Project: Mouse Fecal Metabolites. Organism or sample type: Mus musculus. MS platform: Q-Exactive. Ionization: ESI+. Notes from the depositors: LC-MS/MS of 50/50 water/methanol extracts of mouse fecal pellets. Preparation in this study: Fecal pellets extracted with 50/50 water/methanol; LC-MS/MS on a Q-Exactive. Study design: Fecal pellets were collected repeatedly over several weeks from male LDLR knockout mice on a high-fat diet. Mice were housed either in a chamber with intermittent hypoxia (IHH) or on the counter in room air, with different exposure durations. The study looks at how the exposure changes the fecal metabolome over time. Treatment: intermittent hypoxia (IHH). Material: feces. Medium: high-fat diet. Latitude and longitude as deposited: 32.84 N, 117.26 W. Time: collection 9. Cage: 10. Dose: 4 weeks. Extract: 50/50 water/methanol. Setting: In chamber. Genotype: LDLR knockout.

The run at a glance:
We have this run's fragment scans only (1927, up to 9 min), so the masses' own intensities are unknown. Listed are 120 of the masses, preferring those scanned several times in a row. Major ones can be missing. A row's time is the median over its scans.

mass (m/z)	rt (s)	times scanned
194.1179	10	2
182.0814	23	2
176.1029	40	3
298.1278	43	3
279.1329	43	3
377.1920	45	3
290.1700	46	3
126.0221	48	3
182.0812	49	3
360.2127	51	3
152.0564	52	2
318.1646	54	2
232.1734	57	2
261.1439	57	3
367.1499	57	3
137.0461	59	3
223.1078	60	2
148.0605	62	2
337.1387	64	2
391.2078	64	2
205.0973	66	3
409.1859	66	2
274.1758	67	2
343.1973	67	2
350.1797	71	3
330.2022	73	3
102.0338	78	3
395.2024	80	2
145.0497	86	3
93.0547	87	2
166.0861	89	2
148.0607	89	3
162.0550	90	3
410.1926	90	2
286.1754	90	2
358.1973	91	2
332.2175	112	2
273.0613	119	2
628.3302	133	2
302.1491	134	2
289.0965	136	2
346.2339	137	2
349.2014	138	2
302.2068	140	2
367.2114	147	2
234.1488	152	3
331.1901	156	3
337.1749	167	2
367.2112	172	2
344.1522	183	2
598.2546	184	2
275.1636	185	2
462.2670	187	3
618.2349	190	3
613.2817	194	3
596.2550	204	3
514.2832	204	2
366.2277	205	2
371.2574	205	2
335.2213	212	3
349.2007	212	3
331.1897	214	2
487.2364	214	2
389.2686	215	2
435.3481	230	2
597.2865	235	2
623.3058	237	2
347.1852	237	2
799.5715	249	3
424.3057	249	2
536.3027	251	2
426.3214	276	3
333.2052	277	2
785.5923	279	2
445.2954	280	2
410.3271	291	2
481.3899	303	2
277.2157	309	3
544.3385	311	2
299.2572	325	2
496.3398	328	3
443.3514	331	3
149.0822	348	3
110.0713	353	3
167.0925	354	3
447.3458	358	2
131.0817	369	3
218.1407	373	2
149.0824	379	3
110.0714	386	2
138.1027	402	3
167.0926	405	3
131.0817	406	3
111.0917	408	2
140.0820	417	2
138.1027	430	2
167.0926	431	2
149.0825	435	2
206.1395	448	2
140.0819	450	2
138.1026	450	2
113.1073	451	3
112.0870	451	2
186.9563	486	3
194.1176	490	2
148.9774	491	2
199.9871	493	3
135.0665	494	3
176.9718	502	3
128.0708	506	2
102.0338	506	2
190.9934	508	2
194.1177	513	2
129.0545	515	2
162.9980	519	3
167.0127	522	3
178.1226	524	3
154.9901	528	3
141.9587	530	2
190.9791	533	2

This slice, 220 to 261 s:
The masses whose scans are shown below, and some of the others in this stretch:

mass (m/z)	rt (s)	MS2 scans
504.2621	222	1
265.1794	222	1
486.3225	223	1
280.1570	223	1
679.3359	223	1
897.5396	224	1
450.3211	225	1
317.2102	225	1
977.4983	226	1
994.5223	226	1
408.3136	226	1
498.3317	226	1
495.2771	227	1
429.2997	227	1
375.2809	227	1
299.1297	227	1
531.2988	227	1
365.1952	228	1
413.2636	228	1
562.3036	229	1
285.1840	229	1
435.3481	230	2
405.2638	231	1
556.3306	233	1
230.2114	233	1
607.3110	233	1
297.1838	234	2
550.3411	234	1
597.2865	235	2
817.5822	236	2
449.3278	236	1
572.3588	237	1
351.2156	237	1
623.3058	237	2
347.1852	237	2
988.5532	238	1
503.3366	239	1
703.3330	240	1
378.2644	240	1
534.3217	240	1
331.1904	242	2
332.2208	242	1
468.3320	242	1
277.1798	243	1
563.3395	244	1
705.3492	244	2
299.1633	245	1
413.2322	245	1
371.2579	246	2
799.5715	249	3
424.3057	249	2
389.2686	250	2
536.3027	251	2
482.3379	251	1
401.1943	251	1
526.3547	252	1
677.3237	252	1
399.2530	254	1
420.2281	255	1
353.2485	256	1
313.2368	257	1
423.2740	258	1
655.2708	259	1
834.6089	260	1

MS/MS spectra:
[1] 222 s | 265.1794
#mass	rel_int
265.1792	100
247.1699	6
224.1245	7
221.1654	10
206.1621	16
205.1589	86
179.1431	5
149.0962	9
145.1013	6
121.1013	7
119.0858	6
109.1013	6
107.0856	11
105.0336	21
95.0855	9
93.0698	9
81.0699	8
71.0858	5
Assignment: Composition C16H25O3+; not identified further.
Annotated peaks:
- 71.0858 C5H11+
- 81.0699 C6H9+
- 93.0698 C7H9+
- 95.0855 C7H11+
- 105.0336 C7H5O+
- 107.0856 C8H11+
- 109.1013 C8H13+
- 119.0858 C9H11+
- 121.1013 C9H13+
- 145.1013 C11H13+
- 149.0962 C10H13O+
- 179.1431 C12H19O+ (loss of C4H6O2)
- 205.1589 C14H21O+ (loss of C2H4O2)
- 247.1699 C16H23O2+ (loss of H2O)
- 265.1792 C16H25O3+ (precursor)

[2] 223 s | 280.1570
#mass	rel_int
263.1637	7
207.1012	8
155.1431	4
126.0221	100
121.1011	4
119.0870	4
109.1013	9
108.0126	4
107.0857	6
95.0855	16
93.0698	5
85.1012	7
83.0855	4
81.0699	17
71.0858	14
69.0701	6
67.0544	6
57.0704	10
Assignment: Likely formula C12H25NO4S ([M+H]+, ion C12H26NO4S+). Likely class: Fatty Acyls.
Annotated peaks:
- 57.0704 C4H9+
- 67.0544 C5H7+
- 69.0701 C5H9+
- 71.0858 C5H11+
- 81.0699 C6H9+
- 85.1012 C6H13+
- 93.0698 C7H9+
- 95.0855 C7H11+
- 107.0857 C8H11+
- 109.1013 C8H13+
- 121.1011 C9H13+
- 126.0221 C2H8NO3S+
- 155.1431 C10H19O+

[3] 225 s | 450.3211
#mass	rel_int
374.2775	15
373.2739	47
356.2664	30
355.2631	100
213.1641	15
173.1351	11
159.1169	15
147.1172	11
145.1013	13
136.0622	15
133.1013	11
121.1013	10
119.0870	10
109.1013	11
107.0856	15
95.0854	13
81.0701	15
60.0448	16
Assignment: Tentative composition C26H44NO5+.
Annotated peaks:
- 81.0701 C6H9+
- 95.0854 C7H11+
- 107.0856 C8H11+
- 109.1013 C8H13+
- 121.1013 C9H13+
- 133.1013 C10H13+
- 145.1013 C11H13+
- 147.1172 C11H15+
- 159.1169 C12H15+
- 213.1641 C16H21+
- 355.2631 C24H35O2+
- 373.2739 C24H37O3+ (loss of C2H7NO2)

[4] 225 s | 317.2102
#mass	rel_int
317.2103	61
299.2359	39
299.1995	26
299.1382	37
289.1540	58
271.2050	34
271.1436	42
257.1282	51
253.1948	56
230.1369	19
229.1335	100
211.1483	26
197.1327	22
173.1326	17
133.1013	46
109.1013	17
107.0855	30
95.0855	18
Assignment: Likely formula C20H28O3 ([M+H]+, ion C20H29O3+).
Annotated peaks:
- 95.0855 C7H11+
- 107.0855 C8H11+
- 109.1013 C8H13+
- 133.1013 C10H13+
- 173.1326 C13H17+
- 197.1327 C15H17+
- 211.1483 C16H19+
- 253.1948 C19H25+ (loss of CH2O2 + H2O)
- 271.2050 C19H27O+ (loss of CH2O2)
- 299.1995 C20H27O2+ (loss of H2O)
- 317.2103 C20H29O3+ (precursor)

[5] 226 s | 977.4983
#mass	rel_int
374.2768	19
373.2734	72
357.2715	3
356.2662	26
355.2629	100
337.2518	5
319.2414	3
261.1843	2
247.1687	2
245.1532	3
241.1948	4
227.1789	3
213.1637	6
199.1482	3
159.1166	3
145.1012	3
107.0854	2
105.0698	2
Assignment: Composition C48H81O16S2+; not identified further. Likely class: Steroids and steroid derivatives.
Annotated peaks:
- 213.1637 C16H21+
- 241.1948 C18H25+
- 337.2518 C24H33O+
- 355.2629 C24H35O2+
- 373.2734 C24H37O3+
Chance of each structure for C24H40O8S [2M+H]+:
- Cholic acid 3-sulfate, CC(CCC(=O)O)C1CCC2C3C(O)CC4CC(OS(=O)(=O)O)CCC4(C)C3CC(O)C12C (0.13)
- other (0.87)

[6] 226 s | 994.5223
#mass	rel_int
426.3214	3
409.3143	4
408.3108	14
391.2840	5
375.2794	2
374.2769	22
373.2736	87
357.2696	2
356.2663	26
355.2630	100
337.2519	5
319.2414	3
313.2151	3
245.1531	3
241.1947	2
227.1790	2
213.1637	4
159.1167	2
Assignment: Composition C48H84NO16S2+; not identified further. Another ion of the same compound would help confirm this.
Annotated peaks:
- 337.2519 C24H33O+
- 355.2630 C24H35O2+
- 373.2736 C24H37O3+
- 391.2840 C24H39O4+
- 408.3108 C24H42NO4+

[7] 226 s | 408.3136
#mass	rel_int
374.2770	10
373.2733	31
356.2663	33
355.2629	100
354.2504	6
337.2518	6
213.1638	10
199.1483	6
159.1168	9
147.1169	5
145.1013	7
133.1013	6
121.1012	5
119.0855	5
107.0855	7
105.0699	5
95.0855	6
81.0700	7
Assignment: Tentatively 7alpha-hydroxy-3-oxo-5beta-cholan-24-oate, CC(CCC(=O)O)C1CCC2C3C(O)CC4CC(=O)CCC4(C)C3CCC12C or a related isomer (C24H38O4, [M+NH4]+). Likely class: Steroids and steroid derivatives.
Annotated peaks:
- 81.0700 C6H9+
- 95.0855 C7H11+
- 105.0699 C8H9+
- 107.0855 C8H11+
- 119.0855 C9H11+
- 121.1012 C9H13+
- 133.1013 C10H13+
- 145.1013 C11H13+
- 147.1169 C11H15+
- 159.1168 C12H15+
- 199.1483 C15H19+
- 213.1638 C16H21+
- 337.2518 C24H33O+
- 355.2629 C24H35O2+ (loss of 2 H2O + NH3)
- 373.2733 C24H37O3+ (loss of H2O + NH3)

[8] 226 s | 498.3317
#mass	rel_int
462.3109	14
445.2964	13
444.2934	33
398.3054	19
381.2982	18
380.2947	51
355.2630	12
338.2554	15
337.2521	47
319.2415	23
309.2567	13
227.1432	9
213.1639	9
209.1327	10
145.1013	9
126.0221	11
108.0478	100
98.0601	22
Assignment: Mass differences fit 2 H2O to 462.3109. Low-mass fragments fit 145.1013 C11H13+. No confident formula. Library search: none.

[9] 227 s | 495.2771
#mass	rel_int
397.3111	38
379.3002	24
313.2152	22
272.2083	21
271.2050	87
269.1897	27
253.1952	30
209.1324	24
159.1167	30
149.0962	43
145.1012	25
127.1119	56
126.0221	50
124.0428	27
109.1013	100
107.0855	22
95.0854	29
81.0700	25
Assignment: Low-mass fragments fit 159.1167 C12H15+, 145.1012 C11H13+, 109.1013 C8H13+, 107.0855 C8H11+, 95.0854 C7H11+, 81.0700 C6H9+. No confident formula. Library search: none.

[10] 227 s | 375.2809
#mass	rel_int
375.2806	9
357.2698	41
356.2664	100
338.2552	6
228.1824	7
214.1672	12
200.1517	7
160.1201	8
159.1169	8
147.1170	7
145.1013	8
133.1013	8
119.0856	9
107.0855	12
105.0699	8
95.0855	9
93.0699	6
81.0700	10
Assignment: Low-mass fragments fit 159.1169 C12H15+, 147.1170 C11H15+, 145.1013 C11H13+, 133.1013 C10H13+, 119.0856 C9H11+, 107.0855 C8H11+, 105.0699 C8H9+, 95.0855 C7H11+, 93.0699 C7H9+, 81.0700 C6H9+. No confident formula. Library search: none.

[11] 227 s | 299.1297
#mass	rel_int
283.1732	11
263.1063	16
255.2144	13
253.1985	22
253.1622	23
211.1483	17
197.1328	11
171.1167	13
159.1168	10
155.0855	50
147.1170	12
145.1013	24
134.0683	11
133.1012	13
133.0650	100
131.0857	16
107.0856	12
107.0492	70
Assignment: [M+H]+ of C18H18O4, probably Enterolactone, O=C1OCC(Cc2cccc(O)c2)C1Cc1cccc(O)c1. This scan alone may not settle the call.
Annotated peaks:
- 107.0492 C7H7O+ (piece *Cc1cccc(O)c1)
- 107.0856 C8H11+
- 131.0857 C10H11+
- 133.0650 C9H9O+
- 133.1012 C10H13+
- 145.1013 C11H13+
- 147.1170 C11H15+
- 155.0855 C12H11+
- 159.1168 C12H15+
- 171.1167 C13H15+
- 197.1328 C15H17+
- 211.1483 C16H19+ (loss of C2O4)
- 263.1063 C18H15O2+ (loss of 2 H2O)
Chance of each structure for C18H18O4 [M+H]+:
- Enterolactone, O=C1OCC(Cc2cccc(O)c2)C1Cc1cccc(O)c1 (0.73)
- other (0.27)

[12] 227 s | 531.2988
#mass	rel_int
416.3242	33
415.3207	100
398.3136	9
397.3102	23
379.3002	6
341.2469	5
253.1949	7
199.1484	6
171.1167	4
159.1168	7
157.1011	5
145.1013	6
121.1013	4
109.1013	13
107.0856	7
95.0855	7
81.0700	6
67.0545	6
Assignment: Likely formula C27H46O8S ([M+H]+, ion C27H47O8S+).

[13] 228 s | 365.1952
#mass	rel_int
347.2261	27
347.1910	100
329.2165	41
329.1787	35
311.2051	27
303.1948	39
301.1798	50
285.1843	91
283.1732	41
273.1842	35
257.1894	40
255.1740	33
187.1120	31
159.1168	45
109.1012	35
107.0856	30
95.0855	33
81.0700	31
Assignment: Likely formula C20H28O6 ([M+H]+, ion C20H29O6+).
Annotated peaks:
- 81.0700 C6H9+
- 95.0855 C7H11+
- 107.0856 C8H11+
- 109.1012 C8H13+
- 159.1168 C12H15+
- 187.1120 C13H15O+
- 255.1740 C18H23O+
- 257.1894 C18H25O+
- 273.1842 C18H25O2+ (loss of C2H4O4)
- 285.1843 C19H25O2+ (loss of CH4O4)
- 301.1798 C19H25O3+ (loss of CH2O2 + H2O)
- 303.1948 C19H27O3+ (loss of CH2O3)

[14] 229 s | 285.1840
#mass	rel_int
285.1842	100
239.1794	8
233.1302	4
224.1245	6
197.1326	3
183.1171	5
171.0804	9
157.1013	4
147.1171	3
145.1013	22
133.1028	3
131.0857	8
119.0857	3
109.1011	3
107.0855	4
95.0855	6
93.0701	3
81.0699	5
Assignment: Composition C19H25O2+; not identified further.
Annotated peaks:
- 81.0699 C6H9+
- 93.0701 C7H9+
- 95.0855 C7H11+
- 107.0855 C8H11+
- 109.1011 C8H13+
- 119.0857 C9H11+
- 131.0857 C10H11+
- 145.1013 C11H13+
- 147.1171 C11H15+
- 157.1013 C12H13+
- 171.0804 C12H11O+
- 183.1171 C14H15+
- 197.1326 C15H17+ (loss of C4H8O2)
- 239.1794 C18H23+ (loss of CH2O2)
- 285.1842 C19H25O2+ (precursor)

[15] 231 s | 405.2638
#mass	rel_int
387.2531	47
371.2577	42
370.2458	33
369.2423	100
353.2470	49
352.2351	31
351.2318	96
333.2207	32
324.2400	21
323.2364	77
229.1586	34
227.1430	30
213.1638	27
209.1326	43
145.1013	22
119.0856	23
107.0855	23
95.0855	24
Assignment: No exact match. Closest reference: 12-Ketolithocholic acid, CC(CCC(=O)O)C1CCC2C3CCC4CC(O)CCC4(C)C3CC(=O)C12C ([M+H]+ 391.2843), shifted by +13.9793 (+O -H2). Formula C24H36O5, [M+H]+. The scaffold is a hypothesis.
Annotated peaks:
- 95.0855 C7H11+
- 107.0855 C8H11+
- 119.0856 C9H11+
- 145.1013 C11H13+
- 209.1326 C16H17+
- 213.1638 C16H21+
- 227.1430 C16H19O+
- 229.1586 C16H21O+
- 323.2364 C23H31O+
- 333.2207 C24H29O+
- 351.2318 C24H31O2+ (loss of 3 H2O)
- 369.2423 C24H33O3+ (loss of 2 H2O)
- 387.2531 C24H35O4+ (loss of H2O)

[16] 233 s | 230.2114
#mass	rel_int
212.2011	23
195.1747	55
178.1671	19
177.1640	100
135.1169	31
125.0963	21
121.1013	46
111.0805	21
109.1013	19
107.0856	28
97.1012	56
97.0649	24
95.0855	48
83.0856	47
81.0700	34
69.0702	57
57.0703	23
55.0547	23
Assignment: Composition C13H28NO2+; not identified further. Likely class: Fatty Acyls.
Annotated peaks:
- 55.0547 C4H7+
- 57.0703 C4H9+
- 69.0702 C5H9+
- 81.0700 C6H9+
- 83.0856 C6H11+
- 95.0855 C7H11+
- 97.0649 C6H9O+
- 97.1012 C7H13+
- 107.0856 C8H11+
- 109.1013 C8H13+
- 111.0805 C7H11O+
- 121.1013 C9H13+
- 125.0963 C8H13O+
- 135.1169 C10H15+
- 177.1640 C13H21+ (loss of 2 H2O + NH3)
- 195.1747 C13H23O+ (loss of H2O + NH3)
- 212.2011 C13H26NO+ (loss of H2O)

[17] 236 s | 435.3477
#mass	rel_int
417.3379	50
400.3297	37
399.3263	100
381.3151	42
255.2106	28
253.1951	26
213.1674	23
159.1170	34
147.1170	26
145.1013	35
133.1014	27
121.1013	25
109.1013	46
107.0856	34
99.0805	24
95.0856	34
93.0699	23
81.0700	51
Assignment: Composition C27H47O4+; not identified further. Likely class: Steroids and steroid derivatives.
Annotated peaks:
- 81.0700 C6H9+
- 93.0699 C7H9+
- 95.0856 C7H11+
- 99.0805 C6H11O+
- 107.0856 C8H11+
- 109.1013 C8H13+
- 121.1013 C9H13+
- 133.1014 C10H13+
- 145.1013 C11H13+
- 147.1170 C11H15+
- 159.1170 C12H15+
- 381.3151 C27H41O+ (loss of 3 H2O)
- 399.3263 C27H43O2+ (loss of 2 H2O)
- 417.3379 C27H45O3+ (loss of H2O)

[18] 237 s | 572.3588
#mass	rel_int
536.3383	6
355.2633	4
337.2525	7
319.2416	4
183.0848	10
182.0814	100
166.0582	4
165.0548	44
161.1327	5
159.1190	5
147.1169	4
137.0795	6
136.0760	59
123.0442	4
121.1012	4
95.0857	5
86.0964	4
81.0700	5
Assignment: Likely formula C33H49NO7 ([M+H]+, ion C33H50NO7+). Likely class: Steroids and steroid derivatives.
Annotated peaks:
- 81.0700 C6H9+
- 86.0964 C5H12N+
- 95.0857 C7H11+
- 136.0760 C8H10NO+
- 147.1169 C11H15+
- 161.1327 C12H17+
- 165.0548 C9H9O3+
- 182.0814 C9H12NO3+
- 337.2525 C24H33O+
- 355.2633 C24H35O2+
- 536.3383 C33H46NO5+ (loss of 2 H2O)

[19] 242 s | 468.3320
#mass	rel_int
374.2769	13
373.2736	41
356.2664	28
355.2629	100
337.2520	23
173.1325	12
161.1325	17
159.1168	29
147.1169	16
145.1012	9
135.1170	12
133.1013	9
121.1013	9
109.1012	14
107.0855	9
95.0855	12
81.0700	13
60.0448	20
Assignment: Composition C26H46NO6+; not identified further. Likely class: Steroids and steroid derivatives.
Annotated peaks:
- 81.0700 C6H9+
- 95.0855 C7H11+
- 107.0855 C8H11+
- 109.1012 C8H13+
- 121.1013 C9H13+
- 133.1013 C10H13+
- 135.1170 C10H15+
- 145.1012 C11H13+
- 147.1169 C11H15+
- 159.1168 C12H15+
- 161.1325 C12H17+
- 173.1325 C13H17+
- 337.2520 C24H33O+
- 355.2629 C24H35O2+
- 373.2736 C24H37O3+

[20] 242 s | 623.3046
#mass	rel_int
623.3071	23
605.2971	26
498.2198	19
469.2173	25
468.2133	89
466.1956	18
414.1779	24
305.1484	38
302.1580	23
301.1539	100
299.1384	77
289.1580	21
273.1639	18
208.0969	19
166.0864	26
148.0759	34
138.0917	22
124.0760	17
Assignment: Likely formula C33H42N4O8 ([M+H]+, ion C33H43N4O8+). Likely class: Tetrapyrroles and derivatives.
Annotated peaks:
- 124.0760 C7H10NO+
- 138.0917 C8H12NO+
- 148.0759 C9H10NO+
- 166.0864 C9H12NO2+
- 208.0969 C11H14NO3+
- 273.1639 C21H21+
- 289.1580 C21H21O+
- 299.1384 C17H19N2O3+
- 301.1539 C17H21N2O3+
- 305.1484 C16H21N2O4+
- 414.1779 C22H26N2O6+•
- 466.1956 C25H28N3O6+
- 468.2133 C25H30N3O6+
- 605.2971 C33H41N4O7+ (loss of H2O)
- 623.3071 C33H43N4O8+ (precursor)

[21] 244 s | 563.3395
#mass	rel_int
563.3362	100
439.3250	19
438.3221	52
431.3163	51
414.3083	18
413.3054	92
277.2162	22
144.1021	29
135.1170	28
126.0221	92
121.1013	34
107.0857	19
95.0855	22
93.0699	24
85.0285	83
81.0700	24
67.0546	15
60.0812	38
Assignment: Likely formula C27H50N2O8S ([M+H]+, ion C27H51N2O8S+).
Annotated peaks:
- 60.0812 C3H10N+
- 67.0546 C5H7+
- 81.0700 C6H9+
- 85.0285 C4H5O2+
- 93.0699 C7H9+
- 95.0855 C7H11+
- 107.0857 C8H11+
- 121.1013 C9H13+
- 126.0221 C2H8NO3S+
- 135.1170 C10H15+
- 144.1021 C7H14NO2+
- 277.2162 C18H29O2+
- 413.3054 C24H45O3S+
- 431.3163 C24H47O4S+
- 563.3362 C27H51N2O8S+ (precursor)
Chance of each structure for C27H50N2O8S [M+H]+:
- C[N+](C)(C)CC(CC(=O)[O-])OC(=O)CCCCCCCC=CCCCCCCCC(=O)NCCS(=O)(=O)O (in silico) (0.19)
- other (0.81)

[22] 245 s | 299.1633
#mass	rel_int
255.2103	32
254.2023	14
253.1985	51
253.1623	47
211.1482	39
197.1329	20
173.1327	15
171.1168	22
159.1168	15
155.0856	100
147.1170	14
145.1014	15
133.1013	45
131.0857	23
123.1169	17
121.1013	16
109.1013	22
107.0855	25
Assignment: Low-mass fragments fit 173.1327 C13H17+, 171.1168 C13H15+, 159.1168 C12H15+, 155.0856 C12H11+, 147.1170 C11H15+, 145.1014 C11H13+, 133.1013 C10H13+, 131.0857 C10H11+, 123.1169 C9H15+, 121.1013 C9H13+, 109.1013 C8H13+, 107.0855 C8H11+. No confident formula. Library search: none.

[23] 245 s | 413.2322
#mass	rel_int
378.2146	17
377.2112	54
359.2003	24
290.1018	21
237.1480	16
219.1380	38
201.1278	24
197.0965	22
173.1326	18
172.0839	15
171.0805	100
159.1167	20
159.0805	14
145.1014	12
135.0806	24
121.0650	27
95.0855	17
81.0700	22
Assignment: Tentative composition C25H33O5+.
Annotated peaks:
- 81.0700 C6H9+
- 95.0855 C7H11+
- 121.0650 C8H9O+
- 135.0806 C9H11O+
- 145.1014 C11H13+
- 159.0805 C11H11O+
- 159.1167 C12H15+
- 171.0805 C12H11O+
- 173.1326 C13H17+
- 197.0965 C14H13O+
- 201.1278 C14H17O+
- 219.1380 C14H19O2+
- 237.1480 C14H21O3+
- 359.2003 C25H27O2+ (loss of 3 H2O)
- 377.2112 C25H29O3+ (loss of 2 H2O)

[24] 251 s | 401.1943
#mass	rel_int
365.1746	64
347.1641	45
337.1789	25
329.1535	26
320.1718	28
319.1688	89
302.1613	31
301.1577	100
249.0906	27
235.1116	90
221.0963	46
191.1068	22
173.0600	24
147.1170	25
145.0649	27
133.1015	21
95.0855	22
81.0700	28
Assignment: Mass differences fit 2 H2O to 365.1746, 3 H2O to 347.1641, CH2O2 + H2O to 337.1789. Low-mass fragments fit 147.1170 C11H15+, 133.1015 C10H13+, 95.0855 C7H11+, 81.0700 C6H9+. No confident formula. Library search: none.

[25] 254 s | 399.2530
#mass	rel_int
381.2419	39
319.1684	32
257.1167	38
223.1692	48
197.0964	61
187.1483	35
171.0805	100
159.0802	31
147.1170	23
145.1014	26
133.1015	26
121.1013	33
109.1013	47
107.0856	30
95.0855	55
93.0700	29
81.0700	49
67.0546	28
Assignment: Composition C25H35O4+; not identified further.
Annotated peaks:
- 67.0546 C5H7+
- 81.0700 C6H9+
- 93.0700 C7H9+
- 95.0855 C7H11+
- 107.0856 C8H11+
- 109.1013 C8H13+
- 121.1013 C9H13+
- 133.1015 C10H13+
- 145.1014 C11H13+
- 147.1170 C11H15+
- 159.0802 C11H11O+
- 171.0805 C12H11O+
- 187.1483 C14H19+
- 197.0964 C14H13O+
- 223.1692 C14H23O2+
- 257.1167 C16H17O3+
- 319.1684 C22H23O2+
- 381.2419 C25H33O3+ (loss of H2O)

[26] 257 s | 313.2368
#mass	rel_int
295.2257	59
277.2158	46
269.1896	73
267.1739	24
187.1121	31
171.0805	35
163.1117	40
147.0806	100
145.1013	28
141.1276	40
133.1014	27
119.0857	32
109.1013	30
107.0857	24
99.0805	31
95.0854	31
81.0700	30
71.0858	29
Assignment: Composition C18H33O4+; not identified further.
Annotated peaks:
- 71.0858 C5H11+
- 81.0700 C6H9+
- 95.0854 C7H11+
- 99.0805 C6H11O+
- 107.0857 C8H11+
- 109.1013 C8H13+
- 119.0857 C9H11+
- 133.1014 C10H13+
- 141.1276 C9H17O+
- 145.1013 C11H13+
- 147.0806 C10H11O+
- 163.1117 C11H15O+
- 277.2158 C18H29O2+ (loss of 2 H2O)
- 295.2257 C18H31O3+ (loss of H2O)

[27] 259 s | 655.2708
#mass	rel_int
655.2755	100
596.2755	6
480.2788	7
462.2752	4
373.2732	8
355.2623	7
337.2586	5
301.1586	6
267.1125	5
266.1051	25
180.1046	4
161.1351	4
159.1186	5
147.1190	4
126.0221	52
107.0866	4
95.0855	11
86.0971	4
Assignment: Low-mass fragments fit 107.0866 C8H11+, 95.0855 C7H11+, 86.0971 C5H12N+. No confident formula. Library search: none.

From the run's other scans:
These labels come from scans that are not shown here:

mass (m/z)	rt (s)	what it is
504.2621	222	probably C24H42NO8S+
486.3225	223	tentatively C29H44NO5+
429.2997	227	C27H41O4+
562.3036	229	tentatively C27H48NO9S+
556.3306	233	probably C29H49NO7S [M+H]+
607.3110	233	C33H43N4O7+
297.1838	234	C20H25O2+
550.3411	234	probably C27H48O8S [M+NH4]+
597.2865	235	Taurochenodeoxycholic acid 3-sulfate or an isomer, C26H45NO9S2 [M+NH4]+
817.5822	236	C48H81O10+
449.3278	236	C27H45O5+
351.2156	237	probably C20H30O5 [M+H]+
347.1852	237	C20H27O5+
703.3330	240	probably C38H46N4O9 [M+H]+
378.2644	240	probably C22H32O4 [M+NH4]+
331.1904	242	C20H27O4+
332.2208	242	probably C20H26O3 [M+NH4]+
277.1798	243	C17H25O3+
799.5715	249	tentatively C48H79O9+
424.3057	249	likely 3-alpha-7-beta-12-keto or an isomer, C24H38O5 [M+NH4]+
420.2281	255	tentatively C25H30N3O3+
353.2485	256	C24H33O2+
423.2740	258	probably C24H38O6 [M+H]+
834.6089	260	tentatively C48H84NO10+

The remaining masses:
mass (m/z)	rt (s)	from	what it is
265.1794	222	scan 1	C16H25O3+
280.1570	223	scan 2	probably C12H25NO4S [M+H]+
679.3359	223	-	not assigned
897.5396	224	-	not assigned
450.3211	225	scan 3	tentatively C26H44NO5+
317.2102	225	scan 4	probably C20H28O3 [M+H]+
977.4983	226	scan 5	C48H81O16S2+
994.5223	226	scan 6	probably C48H84NO16S2+
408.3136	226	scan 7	tentatively 7alpha-hydroxy-3-oxo-5beta-cholan-24-oate or an isomer, C24H38O4 [M+NH4]+
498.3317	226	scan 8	not assigned
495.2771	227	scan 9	not assigned
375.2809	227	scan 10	not assigned
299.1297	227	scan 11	likely Enterolactone, C18H18O4 [M+H]+
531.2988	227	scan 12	probably C27H46O8S [M+H]+
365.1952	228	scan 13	probably C20H28O6 [M+H]+
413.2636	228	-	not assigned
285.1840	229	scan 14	C19H25O2+
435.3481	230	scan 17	C27H47O4+
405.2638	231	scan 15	probably C24H36O5 [M+H]+
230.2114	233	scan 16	C13H28NO2+
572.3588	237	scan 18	probably C33H49NO7 [M+H]+
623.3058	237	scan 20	probably C33H42N4O8 [M+H]+
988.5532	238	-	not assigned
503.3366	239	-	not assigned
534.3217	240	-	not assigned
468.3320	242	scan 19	C26H46NO6+
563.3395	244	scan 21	probably C27H50N2O8S [M+H]+
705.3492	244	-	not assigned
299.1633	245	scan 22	not assigned
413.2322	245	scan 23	tentatively C25H33O5+
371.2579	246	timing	probably [M+H-2H2O]+ of the molecule that gives 424.3057 (likely 3-alpha-7-beta-12-keto or an isomer)
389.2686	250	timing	probably [M+H-H2O]+ of the molecule that gives 424.3057 (likely 3-alpha-7-beta-12-keto or an isomer)
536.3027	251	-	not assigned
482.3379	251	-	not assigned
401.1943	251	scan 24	not assigned
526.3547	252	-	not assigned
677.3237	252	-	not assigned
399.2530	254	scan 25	C25H35O4+
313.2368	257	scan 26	C18H33O4+
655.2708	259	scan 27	not assigned

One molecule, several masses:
- At 249 s, 3 masses probably come from one molecule, likely 3-alpha-7-beta-12-keto or an isomer (C24H38O5): 424.3057 [M+NH4]+, 389.2686 [M+H-H2O]+ and 371.2579 [M+H-2H2O]+.